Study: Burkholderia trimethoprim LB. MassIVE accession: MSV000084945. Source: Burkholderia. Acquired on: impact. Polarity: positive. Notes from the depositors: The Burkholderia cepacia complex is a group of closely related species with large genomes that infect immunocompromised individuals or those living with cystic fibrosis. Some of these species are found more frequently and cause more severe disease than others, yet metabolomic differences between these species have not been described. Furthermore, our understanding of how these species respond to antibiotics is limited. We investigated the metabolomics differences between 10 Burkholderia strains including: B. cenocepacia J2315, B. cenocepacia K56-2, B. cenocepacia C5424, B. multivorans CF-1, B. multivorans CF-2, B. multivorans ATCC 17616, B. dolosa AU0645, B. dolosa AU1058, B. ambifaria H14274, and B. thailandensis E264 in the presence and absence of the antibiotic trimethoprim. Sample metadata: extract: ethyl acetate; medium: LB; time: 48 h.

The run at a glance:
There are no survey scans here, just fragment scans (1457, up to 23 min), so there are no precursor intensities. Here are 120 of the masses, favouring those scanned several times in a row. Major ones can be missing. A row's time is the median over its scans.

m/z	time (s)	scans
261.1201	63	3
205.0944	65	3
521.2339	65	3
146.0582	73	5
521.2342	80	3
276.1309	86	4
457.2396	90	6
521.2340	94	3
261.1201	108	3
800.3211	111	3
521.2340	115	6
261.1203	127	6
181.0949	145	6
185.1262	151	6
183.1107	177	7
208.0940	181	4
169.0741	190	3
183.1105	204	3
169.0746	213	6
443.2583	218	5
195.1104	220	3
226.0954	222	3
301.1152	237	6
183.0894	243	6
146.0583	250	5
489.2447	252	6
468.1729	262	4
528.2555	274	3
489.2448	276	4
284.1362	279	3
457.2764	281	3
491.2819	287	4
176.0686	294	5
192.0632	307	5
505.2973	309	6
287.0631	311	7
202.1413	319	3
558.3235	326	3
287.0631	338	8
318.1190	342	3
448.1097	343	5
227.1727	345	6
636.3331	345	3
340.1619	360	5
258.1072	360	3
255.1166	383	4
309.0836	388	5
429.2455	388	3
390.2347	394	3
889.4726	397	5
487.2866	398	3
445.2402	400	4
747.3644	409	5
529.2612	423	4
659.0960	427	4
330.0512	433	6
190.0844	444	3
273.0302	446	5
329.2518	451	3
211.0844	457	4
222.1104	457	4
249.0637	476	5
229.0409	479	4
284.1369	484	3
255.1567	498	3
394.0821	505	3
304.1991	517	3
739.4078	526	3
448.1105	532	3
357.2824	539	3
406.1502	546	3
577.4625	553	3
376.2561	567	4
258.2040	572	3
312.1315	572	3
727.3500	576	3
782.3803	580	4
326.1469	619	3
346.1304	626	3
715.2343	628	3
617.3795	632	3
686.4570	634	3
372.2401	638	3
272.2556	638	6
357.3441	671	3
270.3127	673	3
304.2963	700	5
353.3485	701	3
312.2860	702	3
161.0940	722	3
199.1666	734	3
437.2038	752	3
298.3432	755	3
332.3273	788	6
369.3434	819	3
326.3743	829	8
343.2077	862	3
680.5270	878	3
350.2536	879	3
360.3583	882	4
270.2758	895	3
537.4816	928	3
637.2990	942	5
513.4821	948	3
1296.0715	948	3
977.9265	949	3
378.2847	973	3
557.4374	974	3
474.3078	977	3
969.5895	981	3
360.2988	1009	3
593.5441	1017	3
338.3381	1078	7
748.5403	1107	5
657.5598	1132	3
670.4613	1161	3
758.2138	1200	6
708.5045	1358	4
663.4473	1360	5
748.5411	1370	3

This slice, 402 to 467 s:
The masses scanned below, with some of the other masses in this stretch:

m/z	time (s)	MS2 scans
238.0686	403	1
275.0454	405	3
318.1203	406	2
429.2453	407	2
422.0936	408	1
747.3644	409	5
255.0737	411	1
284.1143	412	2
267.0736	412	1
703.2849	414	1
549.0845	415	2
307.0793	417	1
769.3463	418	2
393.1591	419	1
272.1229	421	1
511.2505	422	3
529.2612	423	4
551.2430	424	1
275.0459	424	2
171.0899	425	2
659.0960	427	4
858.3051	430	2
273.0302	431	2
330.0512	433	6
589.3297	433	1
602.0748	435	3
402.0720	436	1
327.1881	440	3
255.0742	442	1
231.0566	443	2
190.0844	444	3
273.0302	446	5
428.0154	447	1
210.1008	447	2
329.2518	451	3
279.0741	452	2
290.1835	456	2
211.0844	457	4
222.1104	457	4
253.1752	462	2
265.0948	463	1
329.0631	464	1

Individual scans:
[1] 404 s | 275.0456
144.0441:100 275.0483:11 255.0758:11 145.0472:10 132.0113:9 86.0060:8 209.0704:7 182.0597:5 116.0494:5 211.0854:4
C13H11N2O3S+; most likely C13H10N2O3S as [M+H]+. No structure assigned.
Assigned peaks:
  86.0060 = C3H4NS+
  116.0494 = C8H6N+
  132.0113 = C4H6NO2S+
  144.0441 = C9H6NO+
  182.0597 = C12H8NO+ (loss of CH3NO2S)
  209.0704 = C13H9N2O+ (loss of H2O2S)
  211.0854 = C13H11N2O+ (loss of O2S)
  275.0483 = C13H11N2O3S+ precursor
Structure candidates for C13H10N2O3S [M+H]+, most likely first:
  Indolokine A4, O=C(C1=NC(C(=O)O)CS1)c1c[nH]c2ccccc12: 0.49
  other: 0.51

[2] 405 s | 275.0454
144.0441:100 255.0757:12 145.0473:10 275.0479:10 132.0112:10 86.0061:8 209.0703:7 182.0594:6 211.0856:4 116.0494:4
C13H11N2O3S+; most likely C13H10N2O3S as [M+H]+. No structure assigned.
Assigned peaks:
  86.0061 = C3H4NS+
  116.0494 = C8H6N+
  132.0112 = C4H6NO2S+
  144.0441 = C9H6NO+
  182.0594 = C12H8NO+ (loss of CH3NO2S)
  209.0703 = C13H9N2O+ (loss of H2O2S)
  211.0856 = C13H11N2O+ (loss of O2S)
  275.0479 = C13H11N2O3S+ precursor
Structure candidates for C13H10N2O3S [M+H]+, most likely first:
  Indolokine A4, O=C(C1=NC(C(=O)O)CS1)c1c[nH]c2ccccc12: 0.49
  other: 0.51

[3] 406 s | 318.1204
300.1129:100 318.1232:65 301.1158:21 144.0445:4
Best ion formula, uncertain: C19H16N3O2+.
Assigned peaks:
  300.1129 = C19H14N3O+ (loss of H2O)
  318.1232 = C19H16N3O2+ precursor

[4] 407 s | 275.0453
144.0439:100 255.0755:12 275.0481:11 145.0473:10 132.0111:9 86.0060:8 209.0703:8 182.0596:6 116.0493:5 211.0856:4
C13H11N2O3S+; most likely C13H10N2O3S as [M+H]+. No structure assigned.
Assigned peaks:
  86.0060 = C3H4NS+
  116.0493 = C8H6N+
  132.0111 = C4H6NO2S+
  144.0439 = C9H6NO+
  182.0596 = C12H8NO+ (loss of CH3NO2S)
  209.0703 = C13H9N2O+ (loss of H2O2S)
  211.0856 = C13H11N2O+ (loss of O2S)
  275.0481 = C13H11N2O3S+ precursor
Structure candidates for C13H10N2O3S [M+H]+, most likely first:
  Indolokine A4, O=C(C1=NC(C(=O)O)CS1)c1c[nH]c2ccccc12: 0.49
  other: 0.51

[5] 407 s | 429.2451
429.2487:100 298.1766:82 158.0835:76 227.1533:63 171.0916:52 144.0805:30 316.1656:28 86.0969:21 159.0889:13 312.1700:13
C23H33N4O4+; most likely C23H32N4O4 as [M+H]+. No structure assigned.
Assigned peaks:
  86.0969 = C5H12N+
  144.0805 = C10H10N+
  158.0835 = C10H10N2+•
  171.0916 = C11H11N2+
  227.1533 = C15H19N2+
  298.1766 = C14H24N3O4+
  312.1700 = C18H22N3O2+
  316.1656 = C17H22N3O3+
  429.2487 = C23H33N4O4+ precursor

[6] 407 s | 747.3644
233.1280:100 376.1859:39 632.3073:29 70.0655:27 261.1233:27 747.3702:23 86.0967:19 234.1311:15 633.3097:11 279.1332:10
C39H51N6O9+; most likely C39H50N6O9 as [M+H]+. No structure assigned.
Assigned peaks:
  70.0655 = C4H8N+
  86.0967 = C5H12N+
  233.1280 = C13H17N2O2+
  261.1233 = C14H17N2O3+
  279.1332 = C14H19N2O4+
  376.1859 = C19H26N3O5+
  632.3073 = C34H42N5O7+
  747.3702 = C39H51N6O9+ precursor
Structure candidates for C39H50N6O9 [M+H]+, most likely first:
  CC(C)CC(NC(=O)C(Cc1ccccc1)NC(=O)C1CCC(=O)N1)C(=O)N1CCCC1C(=O)NC(Cc1ccc(O)cc1)C(=O)N1CCCC1C(=O)O (in silico): 0.16
  other: 0.84

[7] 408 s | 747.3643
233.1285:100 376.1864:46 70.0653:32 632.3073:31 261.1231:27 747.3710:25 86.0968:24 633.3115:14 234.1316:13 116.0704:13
C39H51N6O9+; most likely C39H50N6O9 as [M+H]+. No structure assigned.
Assigned peaks:
  70.0653 = C4H8N+
  86.0968 = C5H12N+
  116.0704 = C5H10NO2+
  233.1285 = C13H17N2O2+
  261.1231 = C14H17N2O3+
  376.1864 = C19H26N3O5+
  632.3073 = C34H42N5O7+
  747.3710 = C39H51N6O9+ precursor
Structure candidates for C39H50N6O9 [M+H]+, most likely first:
  CC(C)CC(NC(=O)C(Cc1ccccc1)NC(=O)C1CCC(=O)N1)C(=O)N1CCCC1C(=O)NC(Cc1ccc(O)cc1)C(=O)N1CCCC1C(=O)O (in silico): 0.16
  other: 0.84

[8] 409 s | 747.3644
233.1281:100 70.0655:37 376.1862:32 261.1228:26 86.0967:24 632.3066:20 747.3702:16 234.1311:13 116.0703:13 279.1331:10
C39H51N6O9+; most likely C39H50N6O9 as [M+H]+. No structure assigned. Class: Polypeptides.
Assigned peaks:
  70.0655 = C4H8N+
  86.0967 = C5H12N+
  116.0703 = C5H10NO2+
  233.1281 = C13H17N2O2+
  261.1228 = C14H17N2O3+
  279.1331 = C14H19N2O4+
  376.1862 = C19H26N3O5+
  632.3066 = C34H42N5O7+
  747.3702 = C39H51N6O9+ precursor
Structure candidates for C39H50N6O9 [M+H]+, most likely first:
  CC(C)CC(NC(=O)C(Cc1ccccc1)NC(=O)C1CCC(=O)N1)C(=O)N1CCCC1C(=O)NC(Cc1ccc(O)cc1)C(=O)N1CCCC1C(=O)O (in silico): 0.16
  other: 0.84

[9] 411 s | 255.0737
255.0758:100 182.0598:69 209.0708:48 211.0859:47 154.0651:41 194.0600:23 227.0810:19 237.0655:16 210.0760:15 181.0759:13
C14H11N2O3+; most likely C14H10N2O3 as [M+H]+. No structure assigned.
Assigned peaks:
  154.0651 = C11H8N+
  181.0759 = C12H9N2+ (loss of C2H2O3)
  182.0598 = C12H8NO+ (loss of C2H3NO2)
  194.0600 = C13H8NO+ (loss of CH3NO2)
  209.0708 = C13H9N2O+ (loss of CH2O2)
  211.0859 = C13H11N2O+ (loss of CO2)
  227.0810 = C13H11N2O2+ (loss of CO)
  237.0655 = C14H9N2O2+ (loss of H2O)
  255.0758 = C14H11N2O3+ precursor
Structure candidates, most likely first:
  Nc1ccc(-c2ccc(N)c(C(=O)O)c2)cc1C(=O)O as [M+H-H2O]+: 0.09
  1-amino-9-oxo-10H-acridine-3-carboxylic acid, Nc1cc(C(=O)O)cc2[nH]c3ccccc3c(=O)c12 as [M+H]+: 0.07
  5-amino-2-(2-carboxyanilino)benzoic acid, Nc1ccc(Nc2ccccc2C(=O)O)c(C(=O)O)c1 as [M+H-H2O]+: 0.06
  O=C(O)c1ccc2c(c1)NC(=O)c1ccccc1N2 as [M+H]+: 0.03
  5-amino-2-(4-amino-2-carboxyphenyl)benzoic acid, Nc1ccc(-c2ccc(N)cc2C(=O)O)c(C(=O)O)c1 as [M+H-H2O]+: 0.03
  other: 0.72

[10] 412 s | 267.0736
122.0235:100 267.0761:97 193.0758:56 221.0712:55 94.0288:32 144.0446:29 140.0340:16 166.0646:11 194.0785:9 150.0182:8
Tentatively 6-(1H-indole-3-carbonyl)pyridine-2-carboxylic acid, O=C(O)c1cccc(C(=O)c2c[nH]c3ccccc23)n1 (C15H10N2O3, [M+H]+).
Assigned peaks:
  94.0288 = C5H4NO+
  122.0235 = C6H4NO2+
  140.0340 = C6H6NO3+
  144.0446 = C9H6NO+
  150.0182 = C7H4NO3+
  166.0646 = C12H8N+
  193.0758 = C13H9N2+ (loss of C2H2O3)
  221.0712 = C14H9N2O+ (loss of CH2O2)
  267.0761 = C15H11N2O3+ precursor
Structure candidates for C15H10N2O3 [M+H]+, most likely first:
  6-(1H-indole-3-carbonyl)pyridine-2-carboxylic acid, O=C(O)c1cccc(C(=O)c2c[nH]c3ccccc23)n1: 0.69
  O=C(O)c1cccc(C(=O)n2ccc3ccccc32)n1 (in silico): 0.03
  other: 0.28

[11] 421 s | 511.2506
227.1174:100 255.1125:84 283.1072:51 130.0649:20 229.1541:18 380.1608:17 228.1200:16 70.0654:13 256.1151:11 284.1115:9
C27H35N4O6+; most likely C27H34N4O6 as [M+H]+. No structure assigned.
Assigned peaks:
  70.0654 = C4H8N+
  130.0649 = C9H8N+
  227.1174 = C14H15N2O+
  229.1541 = C11H21N2O3+
  255.1125 = C15H15N2O2+
  283.1072 = C16H15N2O3+
  380.1608 = C21H22N3O4+

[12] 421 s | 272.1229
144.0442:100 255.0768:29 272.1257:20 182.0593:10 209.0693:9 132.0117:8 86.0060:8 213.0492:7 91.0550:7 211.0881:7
Ranked ion formulas (unconfirmed): C9H23NO6P+, score 0.21. Low-mass fragments fit 91.0550 C7H7+.

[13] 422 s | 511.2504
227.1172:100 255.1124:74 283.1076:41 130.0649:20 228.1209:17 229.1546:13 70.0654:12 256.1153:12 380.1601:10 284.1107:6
C27H35N4O6+; most likely C27H34N4O6 as [M+H]+. No structure assigned.
Assigned peaks:
  70.0654 = C4H8N+
  130.0649 = C9H8N+
  227.1172 = C14H15N2O+
  229.1546 = C11H21N2O3+
  255.1124 = C15H15N2O2+
  283.1076 = C16H15N2O3+
  380.1601 = C21H22N3O4+

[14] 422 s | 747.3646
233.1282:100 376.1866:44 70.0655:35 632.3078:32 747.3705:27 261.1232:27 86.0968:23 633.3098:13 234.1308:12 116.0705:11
C39H51N6O9+; most likely C39H50N6O9 as [M+H]+. No structure assigned. Class: Polypeptides.
Assigned peaks:
  70.0655 = C4H8N+
  86.0968 = C5H12N+
  116.0705 = C5H10NO2+
  233.1282 = C13H17N2O2+
  261.1232 = C14H17N2O3+
  376.1866 = C19H26N3O5+
  632.3078 = C34H42N5O7+
  747.3705 = C39H51N6O9+ precursor
Structure candidates for C39H50N6O9 [M+H]+, most likely first:
  CC(C)CC(NC(=O)C(Cc1ccccc1)NC(=O)C1CCC(=O)N1)C(=O)N1CCCC1C(=O)NC(Cc1ccc(O)cc1)C(=O)N1CCCC1C(=O)O (in silico): 0.16
  other: 0.84

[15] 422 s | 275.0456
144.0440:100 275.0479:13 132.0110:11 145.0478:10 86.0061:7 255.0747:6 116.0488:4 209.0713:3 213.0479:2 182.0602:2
C13H11N2O3S+; most likely C13H10N2O3S as [M+H]+. No structure assigned.
Assigned peaks:
  86.0061 = C3H4NS+
  132.0110 = C4H6NO2S+
  144.0440 = C9H6NO+
  275.0479 = C13H11N2O3S+ precursor
Structure candidates for C13H10N2O3S [M+H]+, most likely first:
  Indolokine A4, O=C(C1=NC(C(=O)O)CS1)c1c[nH]c2ccccc12: 0.49
  other: 0.51

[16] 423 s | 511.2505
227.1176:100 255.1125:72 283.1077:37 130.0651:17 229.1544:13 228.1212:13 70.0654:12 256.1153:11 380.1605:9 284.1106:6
C27H35N4O6+; most likely C27H34N4O6 as [M+H]+. No structure assigned.
Assigned peaks:
  70.0654 = C4H8N+
  130.0651 = C9H8N+
  227.1176 = C14H15N2O+
  229.1544 = C11H21N2O3+
  255.1125 = C15H15N2O2+
  283.1077 = C16H15N2O3+
  380.1605 = C21H22N3O4+

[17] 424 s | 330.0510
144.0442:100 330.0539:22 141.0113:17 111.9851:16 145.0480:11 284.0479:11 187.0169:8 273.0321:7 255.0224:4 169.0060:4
Composition C15H12N3O4S+; not identified further.
Assigned peaks:
  111.9851 = C4H2NOS+
  141.0113 = C5H5N2OS+
  144.0442 = C9H6NO+
  255.0224 = C13H7N2O2S+ (loss of C2H5NO2)
  273.0321 = C13H9N2O3S+ (loss of C2H3NO)
  284.0479 = C14H10N3O2S+ (loss of CH2O2)
  330.0539 = C15H12N3O4S+ precursor

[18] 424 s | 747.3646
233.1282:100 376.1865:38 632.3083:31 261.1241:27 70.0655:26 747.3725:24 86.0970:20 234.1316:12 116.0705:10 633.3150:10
C39H51N6O9+; most likely C39H50N6O9 as [M+H]+. No structure assigned. Class: Polypeptides.
Assigned peaks:
  70.0655 = C4H8N+
  86.0970 = C5H12N+
  116.0705 = C5H10NO2+
  233.1282 = C13H17N2O2+
  261.1241 = C14H17N2O3+
  376.1865 = C19H26N3O5+
  632.3083 = C34H42N5O7+
  747.3725 = C39H51N6O9+ precursor
Structure candidates for C39H50N6O9 [M+H]+, most likely first:
  CC(C)CC(NC(=O)C(Cc1ccccc1)NC(=O)C1CCC(=O)N1)C(=O)N1CCCC1C(=O)NC(Cc1ccc(O)cc1)C(=O)N1CCCC1C(=O)O (in silico): 0.16
  other: 0.84

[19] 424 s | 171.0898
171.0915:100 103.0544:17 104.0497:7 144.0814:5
C11H11N2+; most likely C11H10N2 as [M+H]+. No structure assigned.
Assigned peaks:
  103.0544 = C8H7+ (loss of C3H4N2)
  104.0497 = C7H6N+ (loss of C4H5N)
  144.0814 = C10H10N+ (loss of HCN)
  171.0915 = C11H11N2+ precursor

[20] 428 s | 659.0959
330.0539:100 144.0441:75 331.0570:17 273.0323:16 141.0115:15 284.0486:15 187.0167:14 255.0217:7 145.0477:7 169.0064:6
Composition C30H23N6O8S2+; not identified further.
Assigned peaks:
  141.0115 = C5H5N2OS+
  144.0441 = C9H6NO+
  169.0064 = C6H5N2O2S+

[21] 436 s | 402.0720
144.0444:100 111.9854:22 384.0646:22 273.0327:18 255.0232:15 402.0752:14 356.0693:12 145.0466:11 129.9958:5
C18H16N3O6S+; most likely C18H15N3O6S as [M+H]+. No structure assigned.
Assigned peaks:
  111.9854 = C4H2NOS+
  129.9958 = C4H4NO2S+
  144.0444 = C9H6NO+
  255.0232 = C13H7N2O2S+
  273.0327 = C13H9N2O3S+
  356.0693 = C17H14N3O4S+ (loss of CH2O2)
  384.0646 = C18H14N3O5S+ (loss of H2O)
  402.0752 = C18H16N3O6S+ precursor
Structure candidates for C18H15N3O6S [M+H]+, most likely first:
  O=C(O)CCC(NC(=O)c1csc(C(=O)c2c[nH]c3ccccc23)n1)C(=O)O (in silico): 0.18
  other: 0.82

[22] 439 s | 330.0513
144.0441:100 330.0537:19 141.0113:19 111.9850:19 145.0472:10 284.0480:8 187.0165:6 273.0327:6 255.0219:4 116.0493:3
Composition C15H12N3O4S+; not identified further.
Assigned peaks:
  111.9850 = C4H2NOS+
  141.0113 = C5H5N2OS+
  144.0441 = C9H6NO+
  187.0165 = C6H7N2O3S+
  273.0327 = C13H9N2O3S+ (loss of C2H3NO)
  284.0480 = C14H10N3O2S+ (loss of CH2O2)
  330.0537 = C15H12N3O4S+ precursor

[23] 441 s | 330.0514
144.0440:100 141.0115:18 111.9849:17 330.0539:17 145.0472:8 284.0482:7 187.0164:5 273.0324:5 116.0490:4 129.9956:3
Composition C15H12N3O4S+; not identified further. Class: Carboxylic acids and derivatives.
Assigned peaks:
  111.9849 = C4H2NOS+
  141.0115 = C5H5N2OS+
  144.0440 = C9H6NO+
  187.0164 = C6H7N2O3S+
  273.0324 = C13H9N2O3S+ (loss of C2H3NO)
  284.0482 = C14H10N3O2S+ (loss of CH2O2)
  330.0539 = C15H12N3O4S+ precursor

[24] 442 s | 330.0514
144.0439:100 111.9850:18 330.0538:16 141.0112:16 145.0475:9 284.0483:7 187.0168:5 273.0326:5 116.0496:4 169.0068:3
Composition C15H12N3O4S+; not identified further.
Assigned peaks:
  111.9850 = C4H2NOS+
  141.0112 = C5H5N2OS+
  144.0439 = C9H6NO+
  273.0326 = C13H9N2O3S+ (loss of C2H3NO)
  284.0483 = C14H10N3O2S+ (loss of CH2O2)
  330.0538 = C15H12N3O4S+ precursor

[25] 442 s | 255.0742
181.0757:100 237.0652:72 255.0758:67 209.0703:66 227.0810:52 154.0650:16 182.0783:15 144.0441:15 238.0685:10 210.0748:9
C14H11N2O3+; most likely C14H10N2O3 as [M+H]+. No structure assigned.
Assigned peaks:
  144.0441 = C9H6NO+
  154.0650 = C11H8N+
  181.0757 = C12H9N2+ (loss of C2H2O3)
  209.0703 = C13H9N2O+ (loss of CH2O2)
  227.0810 = C13H11N2O2+ (loss of CO)
  237.0652 = C14H9N2O2+ (loss of H2O)
  255.0758 = C14H11N2O3+ precursor
Structure candidates for C14H10N2O3 [M+H]+, most likely first:
  9H-Pyrido(3,4-b)indole-3-carboxylic acid, 1-acetyl-, CC(=O)c1nc(C(=O)O)cc2c1[nH]c1ccccc12: 0.15
  O=C(O)c1cc2c([nH]c3ccccc32)c(C=CO)n1 (in silico): 0.10
  other: 0.75

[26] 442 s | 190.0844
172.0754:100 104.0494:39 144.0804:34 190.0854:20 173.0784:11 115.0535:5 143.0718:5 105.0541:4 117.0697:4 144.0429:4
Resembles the [M+H]+ spectrum of 2-hydroxy-1-phenyl-5,6,7,8-tetrahydropyrrolizin-3-one (O=C1C(=O)N2CCCC2C1c1ccccc1, m/z 216.1019); the precursor differs by -C2H2. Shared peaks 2, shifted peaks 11. Formula C11H11NO2, [M+H]+. Most simply C2H2 fewer, position undetermined. Treat the relationship as a lead only.
Assigned peaks:
  104.0494 = C7H6N+ (loss of C4H6O2)
  115.0535 = C9H7+ (loss of C2H5NO2)
  144.0804 = C10H10N+ (loss of CH2O2)
  172.0754 = C11H10NO+ (loss of H2O)
  190.0854 = C11H12NO2+ precursor

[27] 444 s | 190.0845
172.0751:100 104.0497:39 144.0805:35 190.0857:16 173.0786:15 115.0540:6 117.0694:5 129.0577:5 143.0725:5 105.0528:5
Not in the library, but it fragments like 2-hydroxy-1-phenyl-5,6,7,8-tetrahydropyrrolizin-3-one (O=C1C(=O)N2CCCC2C1c1ccccc1) offset by -26.0157 = -C2H2. 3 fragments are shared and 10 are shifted. Ion C11H12NO2+, neutral C11H11NO2. Likely change: C2H2 fewer. The scaffold is a hypothesis.
Assigned peaks:
  104.0497 = C7H6N+ (loss of C4H6O2)
  115.0540 = C9H7+ (loss of C2H5NO2)
  144.0805 = C10H10N+ (loss of CH2O2)
  172.0751 = C11H10NO+ (loss of H2O)
  190.0857 = C11H12NO2+ precursor

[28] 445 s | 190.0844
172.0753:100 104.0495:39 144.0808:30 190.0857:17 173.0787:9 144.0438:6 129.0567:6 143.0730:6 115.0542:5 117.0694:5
Level 3: related to the [M+H]+ ion of 2-hydroxy-1-phenyl-5,6,7,8-tetrahydropyrrolizin-3-one, O=C1C(=O)N2CCCC2C1c1ccccc1, with -C2H2 (-26.0157 Da). (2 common, 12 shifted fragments) That gives C11H11NO2 ([M+H]+). Likely change: C2H2 fewer. The formula is firmer than the structure.
Assigned peaks:
  104.0495 = C7H6N+ (loss of C4H6O2)
  115.0542 = C9H7+ (loss of C2H5NO2)
  144.0438 = C9H6NO+ (loss of C2H6O)
  144.0808 = C10H10N+ (loss of CH2O2)
  172.0753 = C11H10NO+ (loss of H2O)
  190.0857 = C11H12NO2+ precursor

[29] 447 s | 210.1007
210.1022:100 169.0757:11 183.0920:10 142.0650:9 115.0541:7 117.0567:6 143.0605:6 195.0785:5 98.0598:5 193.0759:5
Composition C13H12N3+; not identified further.
Assigned peaks:
  115.0541 = C9H7+ (loss of C4H5N3)
  117.0567 = C8H7N+•
  142.0650 = C10H8N+ (loss of C3H4N2)
  143.0605 = C9H7N2+ (loss of C4H5N)
  169.0757 = C11H9N2+ (loss of C2H3N)
  183.0920 = C12H11N2+ (loss of HCN)
  193.0759 = C13H9N2+ (loss of NH3)
  195.0785 = C12H9N3+•
  210.1022 = C13H12N3+ precursor

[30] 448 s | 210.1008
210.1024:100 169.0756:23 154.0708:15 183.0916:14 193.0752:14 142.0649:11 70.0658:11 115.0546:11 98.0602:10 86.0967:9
Composition C13H12N3+; not identified further.
Assigned peaks:
  115.0546 = C9H7+ (loss of C4H5N3)
  142.0649 = C10H8N+ (loss of C3H4N2)
  169.0756 = C11H9N2+ (loss of C2H3N)
  183.0916 = C12H11N2+ (loss of HCN)
  193.0752 = C13H9N2+ (loss of NH3)
  210.1024 = C13H12N3+ precursor

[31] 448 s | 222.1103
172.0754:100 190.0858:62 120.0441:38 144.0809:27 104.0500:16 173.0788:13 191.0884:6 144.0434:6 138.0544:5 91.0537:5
C12H16NO3+; most likely C12H15NO3 as [M+H]+. No structure assigned.
Assigned peaks:
  91.0537 = C7H7+
  104.0500 = C7H6N+
  120.0441 = C7H6NO+
  138.0544 = C7H8NO2+ (loss of C5H8O)
  144.0434 = C9H6NO+
  144.0809 = C10H10N+ (loss of C2H6O3)
  172.0754 = C11H10NO+
  190.0858 = C11H12NO2+ (loss of CH4O)

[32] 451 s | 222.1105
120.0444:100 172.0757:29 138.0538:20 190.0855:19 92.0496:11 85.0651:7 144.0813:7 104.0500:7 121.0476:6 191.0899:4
C12H16NO3+; most likely C12H15NO3 as [M+H]+. No structure assigned.
Assigned peaks:
  85.0651 = C5H9O+
  92.0496 = C6H6N+
  104.0500 = C7H6N+
  120.0444 = C7H6NO+
  138.0538 = C7H8NO2+ (loss of C5H8O)
  144.0813 = C10H10N+ (loss of C2H6O3)
  172.0757 = C11H10NO+
  190.0855 = C11H12NO2+ (loss of CH4O)

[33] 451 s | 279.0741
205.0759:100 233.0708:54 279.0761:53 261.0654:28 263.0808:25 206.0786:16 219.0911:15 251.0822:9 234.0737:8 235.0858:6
C16H11N2O3+; most likely C16H10N2O3 as [M+H]+. No structure assigned.
Assigned peaks:
  205.0759 = C14H9N2+ (loss of C2H2O3)
  233.0708 = C15H9N2O+ (loss of CH2O2)
  235.0858 = C15H11N2O+ (loss of CO2)
  251.0822 = C15H11N2O2+ (loss of CO)
  261.0654 = C16H9N2O2+ (loss of H2O)
  279.0761 = C16H11N2O3+ precursor
Structure candidates for C16H10N2O3 [M+H]+, most likely first:
  1-(furan-3-yl)-9H-pyrido[3,4-b]indole-3-carboxylic acid, O=C(O)c1cc2c([nH]c3ccccc32)c(-c2ccoc2)n1: 0.34
  Dehydroxymethylflazine, O=C(O)c1cc2c([nH]c3ccccc32)c(-c2ccco2)n1: 0.08
  11-oxo-5,10-dihydroindolo[3,2-b]quinoline-9-carboxylic acid, O=C(O)c1cccc2c1[nH]c1c(=O)c3ccccc3[nH]c12: 0.05
  O=C(O)c1ccnc2cc(-c3cc4ccccc4o3)[nH]c12: 0.04
  other: 0.49

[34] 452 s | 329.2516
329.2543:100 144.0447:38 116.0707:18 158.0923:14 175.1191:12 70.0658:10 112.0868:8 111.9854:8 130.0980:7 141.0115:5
C16H33N4O3+; most likely C16H32N4O3 as [M+H]+. No structure assigned. Class: Carboxylic acids and derivatives.
Assigned peaks:
  70.0658 = C4H8N+
  112.0868 = C5H10N3+
  116.0707 = C5H10NO2+
  130.0980 = C5H12N3O+
  144.0447 = C9H6NO+
  158.0923 = C6H12N3O2+
  175.1191 = C6H15N4O2+
  329.2543 = C16H33N4O3+ precursor
Structure candidates for C16H32N4O3 [M+H]+, most likely first:
  C10:0 N-Acyl Arginine, CCCCCCCCCC(=O)NC(CCCNC(=N)N)C(=O)O (in silico): 0.13
  other: 0.87

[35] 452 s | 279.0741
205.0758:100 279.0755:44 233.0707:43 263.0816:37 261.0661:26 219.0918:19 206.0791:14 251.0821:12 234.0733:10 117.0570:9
C16H11N2O3+; most likely C16H10N2O3 as [M+H]+. No structure assigned.
Assigned peaks:
  205.0758 = C14H9N2+ (loss of C2H2O3)
  233.0707 = C15H9N2O+ (loss of CH2O2)
  251.0821 = C15H11N2O2+ (loss of CO)
  261.0661 = C16H9N2O2+ (loss of H2O)
  279.0755 = C16H11N2O3+ precursor
Structure candidates for C16H10N2O3 [M+H]+, most likely first:
  1-(furan-3-yl)-9H-pyrido[3,4-b]indole-3-carboxylic acid, O=C(O)c1cc2c([nH]c3ccccc32)c(-c2ccoc2)n1: 0.34
  Dehydroxymethylflazine, O=C(O)c1cc2c([nH]c3ccccc32)c(-c2ccco2)n1: 0.08
  11-oxo-5,10-dihydroindolo[3,2-b]quinoline-9-carboxylic acid, O=C(O)c1cccc2c1[nH]c1c(=O)c3ccccc3[nH]c12: 0.05
  O=C(O)c1ccnc2cc(-c3cc4ccccc4o3)[nH]c12: 0.04
  other: 0.49

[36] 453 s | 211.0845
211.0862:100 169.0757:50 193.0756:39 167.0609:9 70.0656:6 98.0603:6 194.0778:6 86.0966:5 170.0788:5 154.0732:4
[M+H]+ of C13H10N2O. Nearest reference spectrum 1-acetyl beta carboline, CC(=O)c1nccc2c1[nH]c1ccccc12; the fit is partial, so an isomer is as likely.
Assigned peaks:
  167.0609 = C11H7N2+ (loss of C2H4O)
  169.0757 = C11H9N2+ (loss of C2H2O)
  193.0756 = C13H9N2+ (loss of H2O)
  211.0862 = C13H11N2O+ precursor

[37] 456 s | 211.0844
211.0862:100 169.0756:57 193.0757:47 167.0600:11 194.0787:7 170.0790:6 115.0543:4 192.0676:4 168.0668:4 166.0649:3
1-acetyl beta carboline, CC(=O)c1nccc2c1[nH]c1ccccc12; C13H10N2O, [M+H]+. No standard was run.
Assigned peaks:
  115.0543 = C9H7+ (loss of C4H4N2O)
  166.0649 = C12H8N+ (loss of CH3NO)
  167.0600 = C11H7N2+ (loss of C2H4O)
  169.0756 = C11H9N2+ (loss of C2H2O)
  193.0757 = C13H9N2+ (loss of H2O)
  211.0862 = C13H11N2O+ precursor
Structure candidates for C13H10N2O [M+H]+, most likely first:
  1-acetyl beta carboline, CC(=O)c1nccc2c1[nH]c1ccccc12: 0.94
  other: 0.06

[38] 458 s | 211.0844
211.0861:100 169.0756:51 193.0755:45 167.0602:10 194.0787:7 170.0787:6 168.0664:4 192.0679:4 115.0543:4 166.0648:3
1-acetyl beta carboline, CC(=O)c1nccc2c1[nH]c1ccccc12; C13H10N2O, [M+H]+. No standard was run.
Assigned peaks:
  115.0543 = C9H7+ (loss of C4H4N2O)
  166.0648 = C12H8N+ (loss of CH3NO)
  167.0602 = C11H7N2+ (loss of C2H4O)
  169.0756 = C11H9N2+ (loss of C2H2O)
  193.0755 = C13H9N2+ (loss of H2O)
  211.0861 = C13H11N2O+ precursor
Structure candidates for C13H10N2O [M+H]+, most likely first:
  1-acetyl beta carboline, CC(=O)c1nccc2c1[nH]c1ccccc12: 0.94
  other: 0.06

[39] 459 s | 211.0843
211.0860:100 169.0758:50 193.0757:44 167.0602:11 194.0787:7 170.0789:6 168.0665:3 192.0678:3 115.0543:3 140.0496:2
1-acetyl beta carboline, CC(=O)c1nccc2c1[nH]c1ccccc12; C13H10N2O, [M+H]+. No standard was run.
Assigned peaks:
  115.0543 = C9H7+ (loss of C4H4N2O)
  140.0496 = C10H6N+ (loss of C3H5NO)
  167.0602 = C11H7N2+ (loss of C2H4O)
  169.0758 = C11H9N2+ (loss of C2H2O)
  193.0757 = C13H9N2+ (loss of H2O)
  211.0860 = C13H11N2O+ precursor
Structure candidates for C13H10N2O [M+H]+, most likely first:
  1-acetyl beta carboline, CC(=O)c1nccc2c1[nH]c1ccccc12: 0.94
  other: 0.06

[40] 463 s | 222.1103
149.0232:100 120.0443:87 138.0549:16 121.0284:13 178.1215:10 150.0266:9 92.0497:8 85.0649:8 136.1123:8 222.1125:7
C12H16NO3+; most likely C12H15NO3 as [M+H]+. No structure assigned.
Assigned peaks:
  85.0649 = C5H9O+
  92.0497 = C6H6N+
  120.0443 = C7H6NO+
  121.0284 = C7H5O2+
  136.1123 = C9H14N+ (loss of C3H2O3)
  138.0549 = C7H8NO2+ (loss of C5H8O)
  149.0232 = C8H5O3+ (loss of C4H11N)
  178.1215 = C11H16NO+ (loss of CO2)
  222.1125 = C12H16NO3+ precursor

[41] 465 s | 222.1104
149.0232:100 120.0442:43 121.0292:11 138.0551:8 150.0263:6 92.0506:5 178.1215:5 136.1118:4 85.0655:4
C12H16NO3+; most likely C12H15NO3 as [M+H]+. No structure assigned.
Assigned peaks:
  120.0442 = C7H6NO+
  121.0292 = C7H5O2+
  136.1118 = C9H14N+ (loss of C3H2O3)
  138.0551 = C7H8NO2+ (loss of C5H8O)
  149.0232 = C8H5O3+ (loss of C4H11N)
  178.1215 = C11H16NO+ (loss of CO2)

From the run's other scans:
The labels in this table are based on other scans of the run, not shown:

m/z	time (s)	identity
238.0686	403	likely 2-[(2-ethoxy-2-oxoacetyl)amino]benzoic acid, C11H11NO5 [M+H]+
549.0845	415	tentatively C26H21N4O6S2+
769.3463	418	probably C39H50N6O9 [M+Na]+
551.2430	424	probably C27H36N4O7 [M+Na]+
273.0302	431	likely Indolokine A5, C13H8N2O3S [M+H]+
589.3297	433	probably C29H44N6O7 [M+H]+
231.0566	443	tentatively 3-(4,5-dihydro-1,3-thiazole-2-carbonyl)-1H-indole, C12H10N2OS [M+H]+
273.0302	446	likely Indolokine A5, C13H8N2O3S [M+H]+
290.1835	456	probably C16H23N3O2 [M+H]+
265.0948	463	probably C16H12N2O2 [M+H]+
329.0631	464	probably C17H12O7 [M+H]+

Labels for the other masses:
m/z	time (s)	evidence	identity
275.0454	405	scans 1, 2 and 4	probably C13H10N2O3S [M+H]+
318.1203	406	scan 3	tentatively C19H16N3O2+
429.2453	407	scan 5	probably C23H32N4O4 [M+H]+
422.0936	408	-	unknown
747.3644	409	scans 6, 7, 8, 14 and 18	probably C39H50N6O9 [M+H]+
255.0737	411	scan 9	probably C14H10N2O3 [M+H]+
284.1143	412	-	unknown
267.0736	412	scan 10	tentatively 6-(1H-indole-3-carbonyl)pyridine-2-carboxylic acid, C15H10N2O3 [M+H]+
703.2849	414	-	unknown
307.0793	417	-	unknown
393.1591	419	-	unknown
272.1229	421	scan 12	unknown
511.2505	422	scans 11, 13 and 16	probably C27H34N4O6 [M+H]+
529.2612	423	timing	probably [M+H]+ of the molecule that gives 551.2430 (C27H36N4O7)
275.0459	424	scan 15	probably C13H10N2O3S [M+H]+
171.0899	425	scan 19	probably C11H10N2 [M+H]+
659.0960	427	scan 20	C30H23N6O8S2+
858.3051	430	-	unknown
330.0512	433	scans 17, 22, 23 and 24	C15H12N3O4S+
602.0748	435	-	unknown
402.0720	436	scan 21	probably C18H15N3O6S [M+H]+
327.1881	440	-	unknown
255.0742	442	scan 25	probably C14H10N2O3 [M+H]+
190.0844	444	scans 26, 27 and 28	probably C11H11NO2 [M+H]+
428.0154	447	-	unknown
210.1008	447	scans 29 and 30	C13H12N3+
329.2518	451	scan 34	probably C16H32N4O3 [M+H]+
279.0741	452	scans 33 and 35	probably C16H10N2O3 [M+H]+
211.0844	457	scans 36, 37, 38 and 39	1-acetyl beta carboline, C13H10N2O [M+H]+
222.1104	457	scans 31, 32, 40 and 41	probably C12H15NO3 [M+H]+
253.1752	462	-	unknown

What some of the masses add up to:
- At 424 s, 2 masses probably come from one molecule, C27H36N4O7: 551.2430 [M+Na]+ and 529.2612 [M+H]+.